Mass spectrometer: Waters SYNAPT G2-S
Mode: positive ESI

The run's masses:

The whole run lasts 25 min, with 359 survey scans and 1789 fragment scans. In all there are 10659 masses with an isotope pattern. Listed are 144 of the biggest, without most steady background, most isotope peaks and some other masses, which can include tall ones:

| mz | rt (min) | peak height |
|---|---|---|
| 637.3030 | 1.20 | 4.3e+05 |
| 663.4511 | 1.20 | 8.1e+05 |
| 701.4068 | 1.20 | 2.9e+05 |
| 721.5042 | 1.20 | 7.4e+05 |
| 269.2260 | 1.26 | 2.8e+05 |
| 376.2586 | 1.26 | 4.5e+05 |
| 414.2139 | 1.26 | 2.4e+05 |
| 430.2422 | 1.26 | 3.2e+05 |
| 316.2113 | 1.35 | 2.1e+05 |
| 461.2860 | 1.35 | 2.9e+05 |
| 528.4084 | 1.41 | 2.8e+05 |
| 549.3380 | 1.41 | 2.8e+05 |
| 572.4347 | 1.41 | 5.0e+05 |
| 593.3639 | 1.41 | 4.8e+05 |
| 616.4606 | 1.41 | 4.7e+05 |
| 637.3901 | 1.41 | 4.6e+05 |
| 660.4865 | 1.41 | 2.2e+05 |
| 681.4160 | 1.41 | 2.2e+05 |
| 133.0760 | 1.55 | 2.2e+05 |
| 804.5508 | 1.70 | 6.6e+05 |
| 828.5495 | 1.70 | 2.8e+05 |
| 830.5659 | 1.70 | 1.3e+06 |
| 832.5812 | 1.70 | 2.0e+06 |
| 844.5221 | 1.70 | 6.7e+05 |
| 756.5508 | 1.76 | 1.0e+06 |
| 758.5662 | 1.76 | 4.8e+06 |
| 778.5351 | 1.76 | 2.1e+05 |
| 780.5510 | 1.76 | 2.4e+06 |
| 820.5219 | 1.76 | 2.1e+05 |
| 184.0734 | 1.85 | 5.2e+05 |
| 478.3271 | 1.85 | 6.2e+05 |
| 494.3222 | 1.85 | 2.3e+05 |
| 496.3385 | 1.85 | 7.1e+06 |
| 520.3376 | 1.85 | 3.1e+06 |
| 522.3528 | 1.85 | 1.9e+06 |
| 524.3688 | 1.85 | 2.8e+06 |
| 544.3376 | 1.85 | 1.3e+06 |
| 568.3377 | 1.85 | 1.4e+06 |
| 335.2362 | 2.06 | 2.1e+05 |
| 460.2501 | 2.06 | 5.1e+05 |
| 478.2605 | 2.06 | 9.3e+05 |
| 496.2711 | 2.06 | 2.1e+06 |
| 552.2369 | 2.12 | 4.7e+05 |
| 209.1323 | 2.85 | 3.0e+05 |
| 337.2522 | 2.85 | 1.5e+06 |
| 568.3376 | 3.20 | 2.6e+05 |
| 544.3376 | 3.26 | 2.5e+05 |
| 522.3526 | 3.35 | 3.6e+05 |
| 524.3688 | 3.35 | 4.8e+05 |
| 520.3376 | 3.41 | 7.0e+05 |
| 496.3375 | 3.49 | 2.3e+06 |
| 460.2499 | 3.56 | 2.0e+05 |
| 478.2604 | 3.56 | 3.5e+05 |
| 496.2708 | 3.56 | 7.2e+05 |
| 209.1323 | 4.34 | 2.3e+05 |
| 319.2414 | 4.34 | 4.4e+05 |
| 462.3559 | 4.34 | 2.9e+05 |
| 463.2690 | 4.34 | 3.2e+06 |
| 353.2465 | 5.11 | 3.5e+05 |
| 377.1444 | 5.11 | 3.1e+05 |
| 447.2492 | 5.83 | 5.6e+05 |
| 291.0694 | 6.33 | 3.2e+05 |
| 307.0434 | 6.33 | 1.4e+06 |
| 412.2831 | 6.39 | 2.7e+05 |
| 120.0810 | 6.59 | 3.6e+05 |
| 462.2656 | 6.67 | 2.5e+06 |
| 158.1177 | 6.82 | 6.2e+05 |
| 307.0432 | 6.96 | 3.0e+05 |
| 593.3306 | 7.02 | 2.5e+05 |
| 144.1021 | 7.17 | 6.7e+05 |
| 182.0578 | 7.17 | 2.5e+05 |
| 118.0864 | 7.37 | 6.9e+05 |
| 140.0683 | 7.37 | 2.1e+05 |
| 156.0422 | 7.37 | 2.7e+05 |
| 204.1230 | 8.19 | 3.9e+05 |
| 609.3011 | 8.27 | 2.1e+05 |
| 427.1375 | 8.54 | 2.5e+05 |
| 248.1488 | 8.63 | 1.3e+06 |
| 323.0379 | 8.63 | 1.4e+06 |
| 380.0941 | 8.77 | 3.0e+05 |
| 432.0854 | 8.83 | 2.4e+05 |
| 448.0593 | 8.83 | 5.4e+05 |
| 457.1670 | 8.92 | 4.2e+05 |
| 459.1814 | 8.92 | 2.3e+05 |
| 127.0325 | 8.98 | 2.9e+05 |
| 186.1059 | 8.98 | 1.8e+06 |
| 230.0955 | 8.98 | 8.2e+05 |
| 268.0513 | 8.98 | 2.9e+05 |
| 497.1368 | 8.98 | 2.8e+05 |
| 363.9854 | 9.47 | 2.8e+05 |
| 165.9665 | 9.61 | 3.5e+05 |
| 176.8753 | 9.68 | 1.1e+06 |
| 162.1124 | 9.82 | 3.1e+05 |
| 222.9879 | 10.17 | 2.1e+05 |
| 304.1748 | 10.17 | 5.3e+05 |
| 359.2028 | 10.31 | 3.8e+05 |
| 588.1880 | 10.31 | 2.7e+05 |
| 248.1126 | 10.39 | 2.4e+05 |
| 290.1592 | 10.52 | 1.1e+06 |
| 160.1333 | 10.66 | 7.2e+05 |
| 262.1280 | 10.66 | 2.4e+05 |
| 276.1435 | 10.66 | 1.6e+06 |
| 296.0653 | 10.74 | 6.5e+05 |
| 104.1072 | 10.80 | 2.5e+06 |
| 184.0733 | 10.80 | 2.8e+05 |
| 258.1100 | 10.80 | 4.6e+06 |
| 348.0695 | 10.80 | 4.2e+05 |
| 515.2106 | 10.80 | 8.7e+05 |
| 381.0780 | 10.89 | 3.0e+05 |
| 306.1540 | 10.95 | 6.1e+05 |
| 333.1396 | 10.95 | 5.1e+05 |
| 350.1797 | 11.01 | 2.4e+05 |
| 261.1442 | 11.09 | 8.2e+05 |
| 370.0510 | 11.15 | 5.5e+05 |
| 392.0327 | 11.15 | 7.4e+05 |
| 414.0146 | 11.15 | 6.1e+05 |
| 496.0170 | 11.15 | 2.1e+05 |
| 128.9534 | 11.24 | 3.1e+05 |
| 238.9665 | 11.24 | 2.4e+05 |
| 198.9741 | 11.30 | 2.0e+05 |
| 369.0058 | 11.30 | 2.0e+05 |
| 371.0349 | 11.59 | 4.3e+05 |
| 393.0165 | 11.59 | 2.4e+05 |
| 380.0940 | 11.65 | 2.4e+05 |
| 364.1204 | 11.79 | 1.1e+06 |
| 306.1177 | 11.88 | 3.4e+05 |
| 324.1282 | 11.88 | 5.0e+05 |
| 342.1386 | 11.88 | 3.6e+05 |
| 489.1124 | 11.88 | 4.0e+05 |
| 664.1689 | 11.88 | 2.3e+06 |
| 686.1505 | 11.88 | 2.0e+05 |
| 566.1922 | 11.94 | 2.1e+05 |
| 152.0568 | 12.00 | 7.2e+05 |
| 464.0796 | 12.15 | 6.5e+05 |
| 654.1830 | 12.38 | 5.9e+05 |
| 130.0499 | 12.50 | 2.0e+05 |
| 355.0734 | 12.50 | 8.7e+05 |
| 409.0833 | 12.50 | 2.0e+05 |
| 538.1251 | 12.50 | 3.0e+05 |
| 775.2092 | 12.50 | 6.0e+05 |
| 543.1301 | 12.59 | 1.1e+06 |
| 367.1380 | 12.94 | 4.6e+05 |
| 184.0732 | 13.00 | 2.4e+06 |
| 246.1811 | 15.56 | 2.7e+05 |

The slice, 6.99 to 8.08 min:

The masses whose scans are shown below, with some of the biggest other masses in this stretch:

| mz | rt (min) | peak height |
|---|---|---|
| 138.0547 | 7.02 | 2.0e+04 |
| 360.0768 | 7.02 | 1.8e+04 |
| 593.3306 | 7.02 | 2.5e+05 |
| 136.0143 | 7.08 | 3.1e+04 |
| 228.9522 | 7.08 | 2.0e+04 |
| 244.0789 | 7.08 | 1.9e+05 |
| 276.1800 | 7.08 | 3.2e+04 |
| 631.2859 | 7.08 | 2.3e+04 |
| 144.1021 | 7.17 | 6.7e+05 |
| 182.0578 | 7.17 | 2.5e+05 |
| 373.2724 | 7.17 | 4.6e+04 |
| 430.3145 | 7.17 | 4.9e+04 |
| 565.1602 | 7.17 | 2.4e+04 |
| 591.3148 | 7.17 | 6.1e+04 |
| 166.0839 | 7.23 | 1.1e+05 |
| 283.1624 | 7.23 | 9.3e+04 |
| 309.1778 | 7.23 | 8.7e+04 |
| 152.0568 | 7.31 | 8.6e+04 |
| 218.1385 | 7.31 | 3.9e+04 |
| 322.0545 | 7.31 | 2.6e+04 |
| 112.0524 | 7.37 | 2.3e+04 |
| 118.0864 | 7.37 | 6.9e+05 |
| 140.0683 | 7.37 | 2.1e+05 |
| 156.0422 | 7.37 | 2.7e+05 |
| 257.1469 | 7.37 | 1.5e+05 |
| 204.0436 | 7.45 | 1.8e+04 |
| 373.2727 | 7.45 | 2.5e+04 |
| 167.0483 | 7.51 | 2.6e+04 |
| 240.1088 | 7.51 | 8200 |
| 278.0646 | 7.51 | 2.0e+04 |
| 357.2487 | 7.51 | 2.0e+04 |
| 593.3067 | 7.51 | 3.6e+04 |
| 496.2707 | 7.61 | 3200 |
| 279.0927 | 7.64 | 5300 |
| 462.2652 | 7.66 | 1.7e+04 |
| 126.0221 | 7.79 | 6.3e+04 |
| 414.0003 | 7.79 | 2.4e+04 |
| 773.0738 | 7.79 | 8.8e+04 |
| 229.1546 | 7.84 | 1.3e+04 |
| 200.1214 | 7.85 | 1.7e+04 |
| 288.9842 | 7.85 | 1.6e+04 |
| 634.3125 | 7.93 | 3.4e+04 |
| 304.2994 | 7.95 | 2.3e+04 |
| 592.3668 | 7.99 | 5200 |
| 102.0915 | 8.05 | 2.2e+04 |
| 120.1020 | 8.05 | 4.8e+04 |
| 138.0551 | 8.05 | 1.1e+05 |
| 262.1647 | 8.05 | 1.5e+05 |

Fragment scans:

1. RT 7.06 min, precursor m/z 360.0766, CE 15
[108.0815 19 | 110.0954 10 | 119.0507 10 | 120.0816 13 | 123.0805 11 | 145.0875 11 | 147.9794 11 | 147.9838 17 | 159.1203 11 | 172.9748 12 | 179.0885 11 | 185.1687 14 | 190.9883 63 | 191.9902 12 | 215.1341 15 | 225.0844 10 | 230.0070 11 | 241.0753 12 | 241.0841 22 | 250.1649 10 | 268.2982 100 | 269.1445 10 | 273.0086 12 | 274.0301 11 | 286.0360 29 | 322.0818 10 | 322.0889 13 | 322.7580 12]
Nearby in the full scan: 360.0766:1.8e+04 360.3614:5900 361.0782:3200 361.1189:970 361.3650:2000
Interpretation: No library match. No confident formula. By mass alone: 120.0816 C8H10N+, 108.0815 C7H10N+.

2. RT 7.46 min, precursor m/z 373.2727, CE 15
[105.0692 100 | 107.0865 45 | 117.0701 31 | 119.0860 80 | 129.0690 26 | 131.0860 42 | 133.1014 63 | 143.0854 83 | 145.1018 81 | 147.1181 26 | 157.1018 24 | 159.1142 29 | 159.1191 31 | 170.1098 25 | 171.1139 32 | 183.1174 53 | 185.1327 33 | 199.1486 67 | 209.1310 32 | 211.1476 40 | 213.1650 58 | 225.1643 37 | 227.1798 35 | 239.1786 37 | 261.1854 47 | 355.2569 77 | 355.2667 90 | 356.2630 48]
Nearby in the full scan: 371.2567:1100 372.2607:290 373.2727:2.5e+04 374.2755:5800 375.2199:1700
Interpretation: [M+H-2H2O]+ of C24H40O5; best candidate, uncertain: cholic acid, CC(CCC(=O)O)C1CCC2C3C(O)CC4CC(O)CCC4(C)C3CC(O)C12C.
Fragment ions:
105.0692 C8H9+
107.0865 C8H11+
117.0701 C9H9+
119.0860 C9H11+
129.0690 C10H9+
131.0860 C10H11+
133.1014 C10H13+
143.0854 C11H11+
145.1018 C11H13+
157.1018 C12H13+
170.1098 C13H14+•
183.1174 C14H15+
185.1327 C14H17+
199.1486 C15H19+
211.1476 C16H19+
213.1650 C16H21+
225.1643 C17H21+
227.1798 C17H23+
239.1786 C18H23+
261.1854 C17H25O2+
Possible structures for C24H40O5 [M+H-2H2O]+ (probability):
0.66 cholic acid, CC(CCC(=O)O)C1CCC2C3C(O)CC4CC(O)CCC4(C)C3CC(O)C12C
0.05 3alpha,12alpha,15alpha-Trihydroxy-5beta-cholan-24-oic Acid, CC(CCC(=O)O)C1CC(O)C2C3CCC4CC(O)CCC4(C)C3CC(O)C12C
0.04 3a,7a,14a-(OH)3-5b-cholanic acid, CC(CCC(=O)O)C1CCC2(O)C3C(O)CC4CC(O)CCC4(C)C3CCC12C
0.03 CC(CCC(=O)O)C1CC2C3C(O)CC4CC(O)CCC4(C)C3CC(O)C2(C)C1
0.22 other

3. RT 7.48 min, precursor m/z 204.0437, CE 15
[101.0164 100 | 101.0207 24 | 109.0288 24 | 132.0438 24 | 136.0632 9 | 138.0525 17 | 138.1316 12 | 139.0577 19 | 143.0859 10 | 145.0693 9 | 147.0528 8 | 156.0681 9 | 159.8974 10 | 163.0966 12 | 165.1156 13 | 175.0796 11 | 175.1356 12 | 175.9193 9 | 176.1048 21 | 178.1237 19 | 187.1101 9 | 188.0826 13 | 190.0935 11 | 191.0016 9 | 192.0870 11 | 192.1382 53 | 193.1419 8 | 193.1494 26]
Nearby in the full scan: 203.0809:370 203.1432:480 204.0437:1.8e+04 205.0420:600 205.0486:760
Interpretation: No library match. No confident formula. By mass alone: 109.0288 C6H5O2+.

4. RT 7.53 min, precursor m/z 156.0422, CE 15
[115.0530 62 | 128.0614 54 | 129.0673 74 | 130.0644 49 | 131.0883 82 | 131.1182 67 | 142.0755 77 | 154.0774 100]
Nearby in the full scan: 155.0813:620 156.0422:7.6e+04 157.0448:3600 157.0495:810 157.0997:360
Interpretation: Best ion formula, uncertain: C5H11KNO2+. Another ion of the same compound would help confirm this. Some main peaks are unassigned, so the spectrum may be mixed.

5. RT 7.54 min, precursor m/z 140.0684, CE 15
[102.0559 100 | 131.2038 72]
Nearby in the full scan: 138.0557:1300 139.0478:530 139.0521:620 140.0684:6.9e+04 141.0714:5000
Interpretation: Elutes with scan 4, and together they fit one molecule, C5H11NO2, as [M+K]+ there and [M+Na]+ here. So this ion is probably C5H11NNaO2+.
Fragment ions:
102.0559 C4H8NO2+ (CH3Na lost)

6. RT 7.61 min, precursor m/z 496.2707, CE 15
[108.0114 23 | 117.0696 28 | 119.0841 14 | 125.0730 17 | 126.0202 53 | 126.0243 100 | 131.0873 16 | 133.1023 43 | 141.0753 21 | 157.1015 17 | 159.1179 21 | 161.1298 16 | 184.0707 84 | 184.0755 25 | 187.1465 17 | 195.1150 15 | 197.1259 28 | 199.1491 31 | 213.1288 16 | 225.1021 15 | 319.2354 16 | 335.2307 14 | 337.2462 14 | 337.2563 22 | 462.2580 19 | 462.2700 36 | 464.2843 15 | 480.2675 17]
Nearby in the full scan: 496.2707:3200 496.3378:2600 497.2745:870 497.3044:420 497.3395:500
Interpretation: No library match. No confident formula. By mass alone: 157.1015 C12H13+, 117.0696 C9H9+. The spectrum may be mixed.

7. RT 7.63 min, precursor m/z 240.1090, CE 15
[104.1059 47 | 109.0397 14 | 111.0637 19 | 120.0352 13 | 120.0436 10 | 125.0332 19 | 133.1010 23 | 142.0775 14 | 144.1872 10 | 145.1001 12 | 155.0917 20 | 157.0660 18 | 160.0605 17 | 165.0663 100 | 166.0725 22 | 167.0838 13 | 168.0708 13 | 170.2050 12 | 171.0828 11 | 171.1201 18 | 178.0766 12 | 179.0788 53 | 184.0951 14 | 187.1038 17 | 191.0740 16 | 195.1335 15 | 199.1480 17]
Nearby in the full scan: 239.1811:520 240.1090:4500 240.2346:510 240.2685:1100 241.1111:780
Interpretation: Ion formula C9H14N5O3+; adduct and structure open. A better scan would help confirm this.

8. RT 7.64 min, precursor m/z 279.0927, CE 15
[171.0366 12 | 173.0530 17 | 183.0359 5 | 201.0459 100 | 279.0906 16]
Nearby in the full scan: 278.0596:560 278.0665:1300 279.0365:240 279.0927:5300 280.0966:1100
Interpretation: [M+H]+ of C18H15OP, probably Triphenylphosphine oxide, O=P(c1ccccc1)(c1ccccc1)c1ccccc1. Likely class: Benzene and substituted derivatives.
Fragment ions:
201.0459 C12H10OP+ (C6H6 lost)
279.0906 C18H16OP+ (precursor)
Possible structures for C18H15OP [M+H]+ (probability):
0.71 Triphenylphosphine oxide, O=P(c1ccccc1)(c1ccccc1)c1ccccc1
0.29 other

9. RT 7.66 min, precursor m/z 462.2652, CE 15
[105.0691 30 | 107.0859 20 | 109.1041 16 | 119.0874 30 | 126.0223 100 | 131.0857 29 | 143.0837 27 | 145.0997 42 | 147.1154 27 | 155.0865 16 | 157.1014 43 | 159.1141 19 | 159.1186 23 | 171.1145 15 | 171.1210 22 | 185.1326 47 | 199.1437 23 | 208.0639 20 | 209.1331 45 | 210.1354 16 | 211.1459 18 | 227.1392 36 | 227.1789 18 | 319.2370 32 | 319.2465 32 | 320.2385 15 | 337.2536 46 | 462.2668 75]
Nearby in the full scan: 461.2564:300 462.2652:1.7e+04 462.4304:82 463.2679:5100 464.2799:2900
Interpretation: Best ion formula, uncertain: C26H40NO4S+.
Fragment ions:
105.0691 C8H9+
107.0859 C8H11+
126.0223 C2H8NO3S+
131.0857 C10H11+
155.0865 C12H11+
157.1014 C12H13+
171.1210 C10H19S+
185.1326 C14H17+
208.0639 C7H14NO4S+
209.1331 C16H17+
227.1789 C17H23+
319.2465 C21H35S+
337.2536 C24H33O+
462.2668 C26H40NO4S+ (precursor)

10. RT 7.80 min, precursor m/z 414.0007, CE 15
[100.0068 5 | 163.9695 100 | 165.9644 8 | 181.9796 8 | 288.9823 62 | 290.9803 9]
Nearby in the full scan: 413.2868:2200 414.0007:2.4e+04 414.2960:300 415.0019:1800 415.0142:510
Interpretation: Likely inorganic or metal-containing ion.

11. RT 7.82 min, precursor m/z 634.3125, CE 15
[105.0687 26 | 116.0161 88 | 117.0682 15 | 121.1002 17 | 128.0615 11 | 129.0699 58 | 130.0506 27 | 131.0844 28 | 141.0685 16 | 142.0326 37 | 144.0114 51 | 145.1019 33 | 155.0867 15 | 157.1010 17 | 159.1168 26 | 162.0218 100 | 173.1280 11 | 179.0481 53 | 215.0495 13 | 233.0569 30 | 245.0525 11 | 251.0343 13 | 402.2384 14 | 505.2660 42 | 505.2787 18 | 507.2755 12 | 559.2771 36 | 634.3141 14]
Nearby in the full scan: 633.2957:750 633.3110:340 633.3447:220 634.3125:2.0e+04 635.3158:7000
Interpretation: Best ion formula, uncertain: C32H48N3O8S+.
Fragment ions:
116.0161 C4H6NOS+
121.1002 C9H13+
128.0615 C10H8+•
129.0699 C10H9+
130.0506 C5H8NO3+
142.0326 C6H8NOS+
144.0114 C5H6NO2S+
145.1019 C11H13+
157.1010 C12H13+
159.1168 C12H15+
162.0218 C5H8NO3S+
173.1280 C8H17N2O2+
233.0569 C11H9N2O4+
245.0525 C9H11NO7+•
402.2384 C22H32N3O4+
505.2787 C28H41O8+
634.3141 C32H48N3O8S+ (precursor)

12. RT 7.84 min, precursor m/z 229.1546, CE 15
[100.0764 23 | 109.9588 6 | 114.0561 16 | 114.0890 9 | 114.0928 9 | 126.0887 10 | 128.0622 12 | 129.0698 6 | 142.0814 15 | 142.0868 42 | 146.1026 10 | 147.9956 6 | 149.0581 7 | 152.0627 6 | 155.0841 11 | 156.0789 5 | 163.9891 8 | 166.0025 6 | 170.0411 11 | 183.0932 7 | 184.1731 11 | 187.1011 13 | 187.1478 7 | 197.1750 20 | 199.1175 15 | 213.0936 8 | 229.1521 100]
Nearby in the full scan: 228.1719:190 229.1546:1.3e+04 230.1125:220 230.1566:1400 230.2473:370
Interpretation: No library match. No confident formula. By mass alone: 142.0868 C7H12NO2+, 100.0764 C5H10NO+.

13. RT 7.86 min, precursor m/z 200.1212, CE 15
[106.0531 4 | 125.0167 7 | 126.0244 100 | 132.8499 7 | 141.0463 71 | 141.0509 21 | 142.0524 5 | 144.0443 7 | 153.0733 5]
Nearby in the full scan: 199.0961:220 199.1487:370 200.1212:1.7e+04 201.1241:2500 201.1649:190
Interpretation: Best ion formula, uncertain: C9H18N3S+. A better scan would help confirm this.
Fragment ions:
126.0244 C5H6N2S+•

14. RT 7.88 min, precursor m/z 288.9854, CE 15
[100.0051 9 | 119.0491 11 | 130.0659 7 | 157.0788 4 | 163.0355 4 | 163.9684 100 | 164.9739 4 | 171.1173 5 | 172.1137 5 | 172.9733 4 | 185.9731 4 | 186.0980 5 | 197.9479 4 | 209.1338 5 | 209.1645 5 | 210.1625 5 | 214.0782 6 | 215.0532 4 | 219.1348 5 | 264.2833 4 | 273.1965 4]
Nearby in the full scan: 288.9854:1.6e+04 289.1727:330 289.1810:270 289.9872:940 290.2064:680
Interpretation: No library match. Tentative formulas, best first: C10H10ClN2O2S2+ 0.09.

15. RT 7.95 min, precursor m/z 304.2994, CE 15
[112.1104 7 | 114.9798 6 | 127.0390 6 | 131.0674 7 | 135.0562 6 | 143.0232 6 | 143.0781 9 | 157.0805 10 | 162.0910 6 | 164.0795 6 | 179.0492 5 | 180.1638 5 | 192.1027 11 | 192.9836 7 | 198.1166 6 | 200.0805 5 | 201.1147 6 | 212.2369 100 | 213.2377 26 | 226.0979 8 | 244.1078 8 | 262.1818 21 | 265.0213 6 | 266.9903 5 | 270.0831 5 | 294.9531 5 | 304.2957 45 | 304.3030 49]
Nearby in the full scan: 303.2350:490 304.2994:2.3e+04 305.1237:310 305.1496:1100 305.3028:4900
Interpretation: [M]+ of C21H38N; a weak lead is Benzododecinium, CCCCCCCCCCCC[N+](C)(C)Cc1ccccc1 or something close to it. Likely class: Benzene and substituted derivatives.
Fragment ions:
212.2369 C14H30N+ (C7H8 lost)
304.3030 C21H38N+ (precursor)

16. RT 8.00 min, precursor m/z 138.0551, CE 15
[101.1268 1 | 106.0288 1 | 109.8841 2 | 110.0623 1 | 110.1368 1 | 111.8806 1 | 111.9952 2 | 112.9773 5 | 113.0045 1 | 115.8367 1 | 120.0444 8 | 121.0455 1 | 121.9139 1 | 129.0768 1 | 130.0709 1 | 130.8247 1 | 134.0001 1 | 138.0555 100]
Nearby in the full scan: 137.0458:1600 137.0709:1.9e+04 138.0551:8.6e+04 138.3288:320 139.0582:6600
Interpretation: Ion formula C7H8NO2+; adduct and structure open. A better scan would help confirm this.

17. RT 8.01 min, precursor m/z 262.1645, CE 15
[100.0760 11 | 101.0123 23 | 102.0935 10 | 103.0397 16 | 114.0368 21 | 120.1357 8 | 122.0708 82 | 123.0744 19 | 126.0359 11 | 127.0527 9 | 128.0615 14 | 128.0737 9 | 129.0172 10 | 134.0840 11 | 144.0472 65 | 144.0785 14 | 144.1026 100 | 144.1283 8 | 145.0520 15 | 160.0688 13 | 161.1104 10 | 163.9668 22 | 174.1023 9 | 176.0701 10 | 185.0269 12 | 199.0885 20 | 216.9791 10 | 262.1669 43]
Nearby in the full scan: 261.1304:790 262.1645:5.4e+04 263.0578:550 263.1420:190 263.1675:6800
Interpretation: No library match. No confident formula. By mass alone: 174.1023 C10H12N3+, 144.1026 C7H14NO2+, 122.0708 C6H8N3+, 103.0397 C4H7O3+, 100.0760 C5H10NO+.

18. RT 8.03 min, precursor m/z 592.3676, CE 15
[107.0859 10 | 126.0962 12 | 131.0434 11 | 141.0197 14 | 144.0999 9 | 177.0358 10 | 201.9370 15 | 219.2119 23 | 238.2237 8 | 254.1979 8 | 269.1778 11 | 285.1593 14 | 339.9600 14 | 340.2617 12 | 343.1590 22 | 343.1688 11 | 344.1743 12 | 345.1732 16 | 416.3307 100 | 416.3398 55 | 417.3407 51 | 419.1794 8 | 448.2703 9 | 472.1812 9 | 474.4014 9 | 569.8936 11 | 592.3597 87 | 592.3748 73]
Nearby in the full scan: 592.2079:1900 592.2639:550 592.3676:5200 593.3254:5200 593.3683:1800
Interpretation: Best ion formula, uncertain: C29H54NO11+. The call may need more than this one scan. The spectrum may be mixed.

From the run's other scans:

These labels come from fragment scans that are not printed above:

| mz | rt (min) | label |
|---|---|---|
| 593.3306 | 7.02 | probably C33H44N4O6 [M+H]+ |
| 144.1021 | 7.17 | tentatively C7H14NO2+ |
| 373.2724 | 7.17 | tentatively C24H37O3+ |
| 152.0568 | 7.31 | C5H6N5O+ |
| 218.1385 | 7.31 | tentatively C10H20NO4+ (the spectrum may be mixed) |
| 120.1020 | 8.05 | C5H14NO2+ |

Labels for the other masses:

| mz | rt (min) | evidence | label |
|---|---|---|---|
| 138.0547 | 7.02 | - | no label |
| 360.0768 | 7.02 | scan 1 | no label |
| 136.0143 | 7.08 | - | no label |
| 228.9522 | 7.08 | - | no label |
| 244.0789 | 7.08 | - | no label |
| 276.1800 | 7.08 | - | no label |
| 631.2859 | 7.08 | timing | probably [M+K]+ of the molecule that gives 593.3306 (C33H44N4O6) |
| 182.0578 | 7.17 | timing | probably [M+K]+ of the molecule that gives 144.1021 (tentatively C7H13NO2) |
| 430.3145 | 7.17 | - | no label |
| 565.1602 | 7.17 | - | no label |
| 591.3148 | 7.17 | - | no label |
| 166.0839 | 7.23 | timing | probably [M+Na]+ of the molecule that gives 144.1021 (tentatively C7H13NO2) |
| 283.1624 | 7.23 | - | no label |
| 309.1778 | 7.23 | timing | probably [2M+Na]+ of the molecule that gives 144.1021 (tentatively C7H13NO2) |
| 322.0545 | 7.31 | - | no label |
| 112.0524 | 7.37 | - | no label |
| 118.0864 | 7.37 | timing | probably [M+H]+ of the molecule that gives 156.0422 (tentatively C5H11NO2) |
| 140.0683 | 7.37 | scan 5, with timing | probably [M+Na]+ of the molecule that gives 156.0422 (tentatively C5H11NO2) |
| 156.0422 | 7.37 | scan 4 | tentatively C5H11KNO2+ (the spectrum may be mixed), which with 118.0864, 140.0683 and 257.1469 fits [M+K]+ of C5H11NO2 |
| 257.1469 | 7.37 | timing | probably [2M+Na]+ of the molecule that gives 156.0422 (tentatively C5H11NO2) |
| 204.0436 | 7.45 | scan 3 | no label |
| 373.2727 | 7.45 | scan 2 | tentatively cholic acid, C24H40O5 [M+H-2H2O]+ |
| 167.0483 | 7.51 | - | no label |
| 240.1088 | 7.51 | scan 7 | probably C9H14N5O3+ |
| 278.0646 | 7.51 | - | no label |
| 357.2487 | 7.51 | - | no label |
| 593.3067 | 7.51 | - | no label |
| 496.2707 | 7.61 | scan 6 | no label |
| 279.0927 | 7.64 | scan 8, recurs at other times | likely Triphenylphosphine oxide, C18H15OP [M+H]+, usually a lab contaminant (perhaps background, or a peak's tail) |
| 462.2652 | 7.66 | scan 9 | tentatively C26H40NO4S+ |
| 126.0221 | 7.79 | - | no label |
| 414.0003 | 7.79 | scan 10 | probably an inorganic or metal-containing ion |
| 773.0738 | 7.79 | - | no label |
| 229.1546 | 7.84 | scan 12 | no label |
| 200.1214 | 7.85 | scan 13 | tentatively C9H18N3S+ |
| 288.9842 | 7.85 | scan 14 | no label |
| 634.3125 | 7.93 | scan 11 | tentatively C32H48N3O8S+ |
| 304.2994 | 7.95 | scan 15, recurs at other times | tentatively Benzododecinium or an isomer, C21H38N [M]+, usually a lab contaminant (perhaps background, or a peak's tail) |
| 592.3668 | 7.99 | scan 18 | tentatively C29H54NO11+ (the spectrum may be mixed) |
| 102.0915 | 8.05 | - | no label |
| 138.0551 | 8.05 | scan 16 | probably C7H8NO2+ |
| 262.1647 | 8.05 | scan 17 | no label |

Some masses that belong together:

- At 7.02 min, 2 masses probably come from one molecule, C33H44N4O6: 593.3306 [M+H]+ and 631.2859 [M+K]+.
- At 7.17 min, 4 masses probably come from one molecule, C7H13NO2: 144.1021 [M+H]+, 166.0839 [M+Na]+, 182.0578 [M+K]+ and 309.1778 [2M+Na]+.
- At 7.37 min, 4 masses probably come from one molecule, C5H11NO2: 156.0422 [M+K]+, 118.0864 [M+H]+, 140.0683 [M+Na]+ and 257.1469 [2M+Na]+.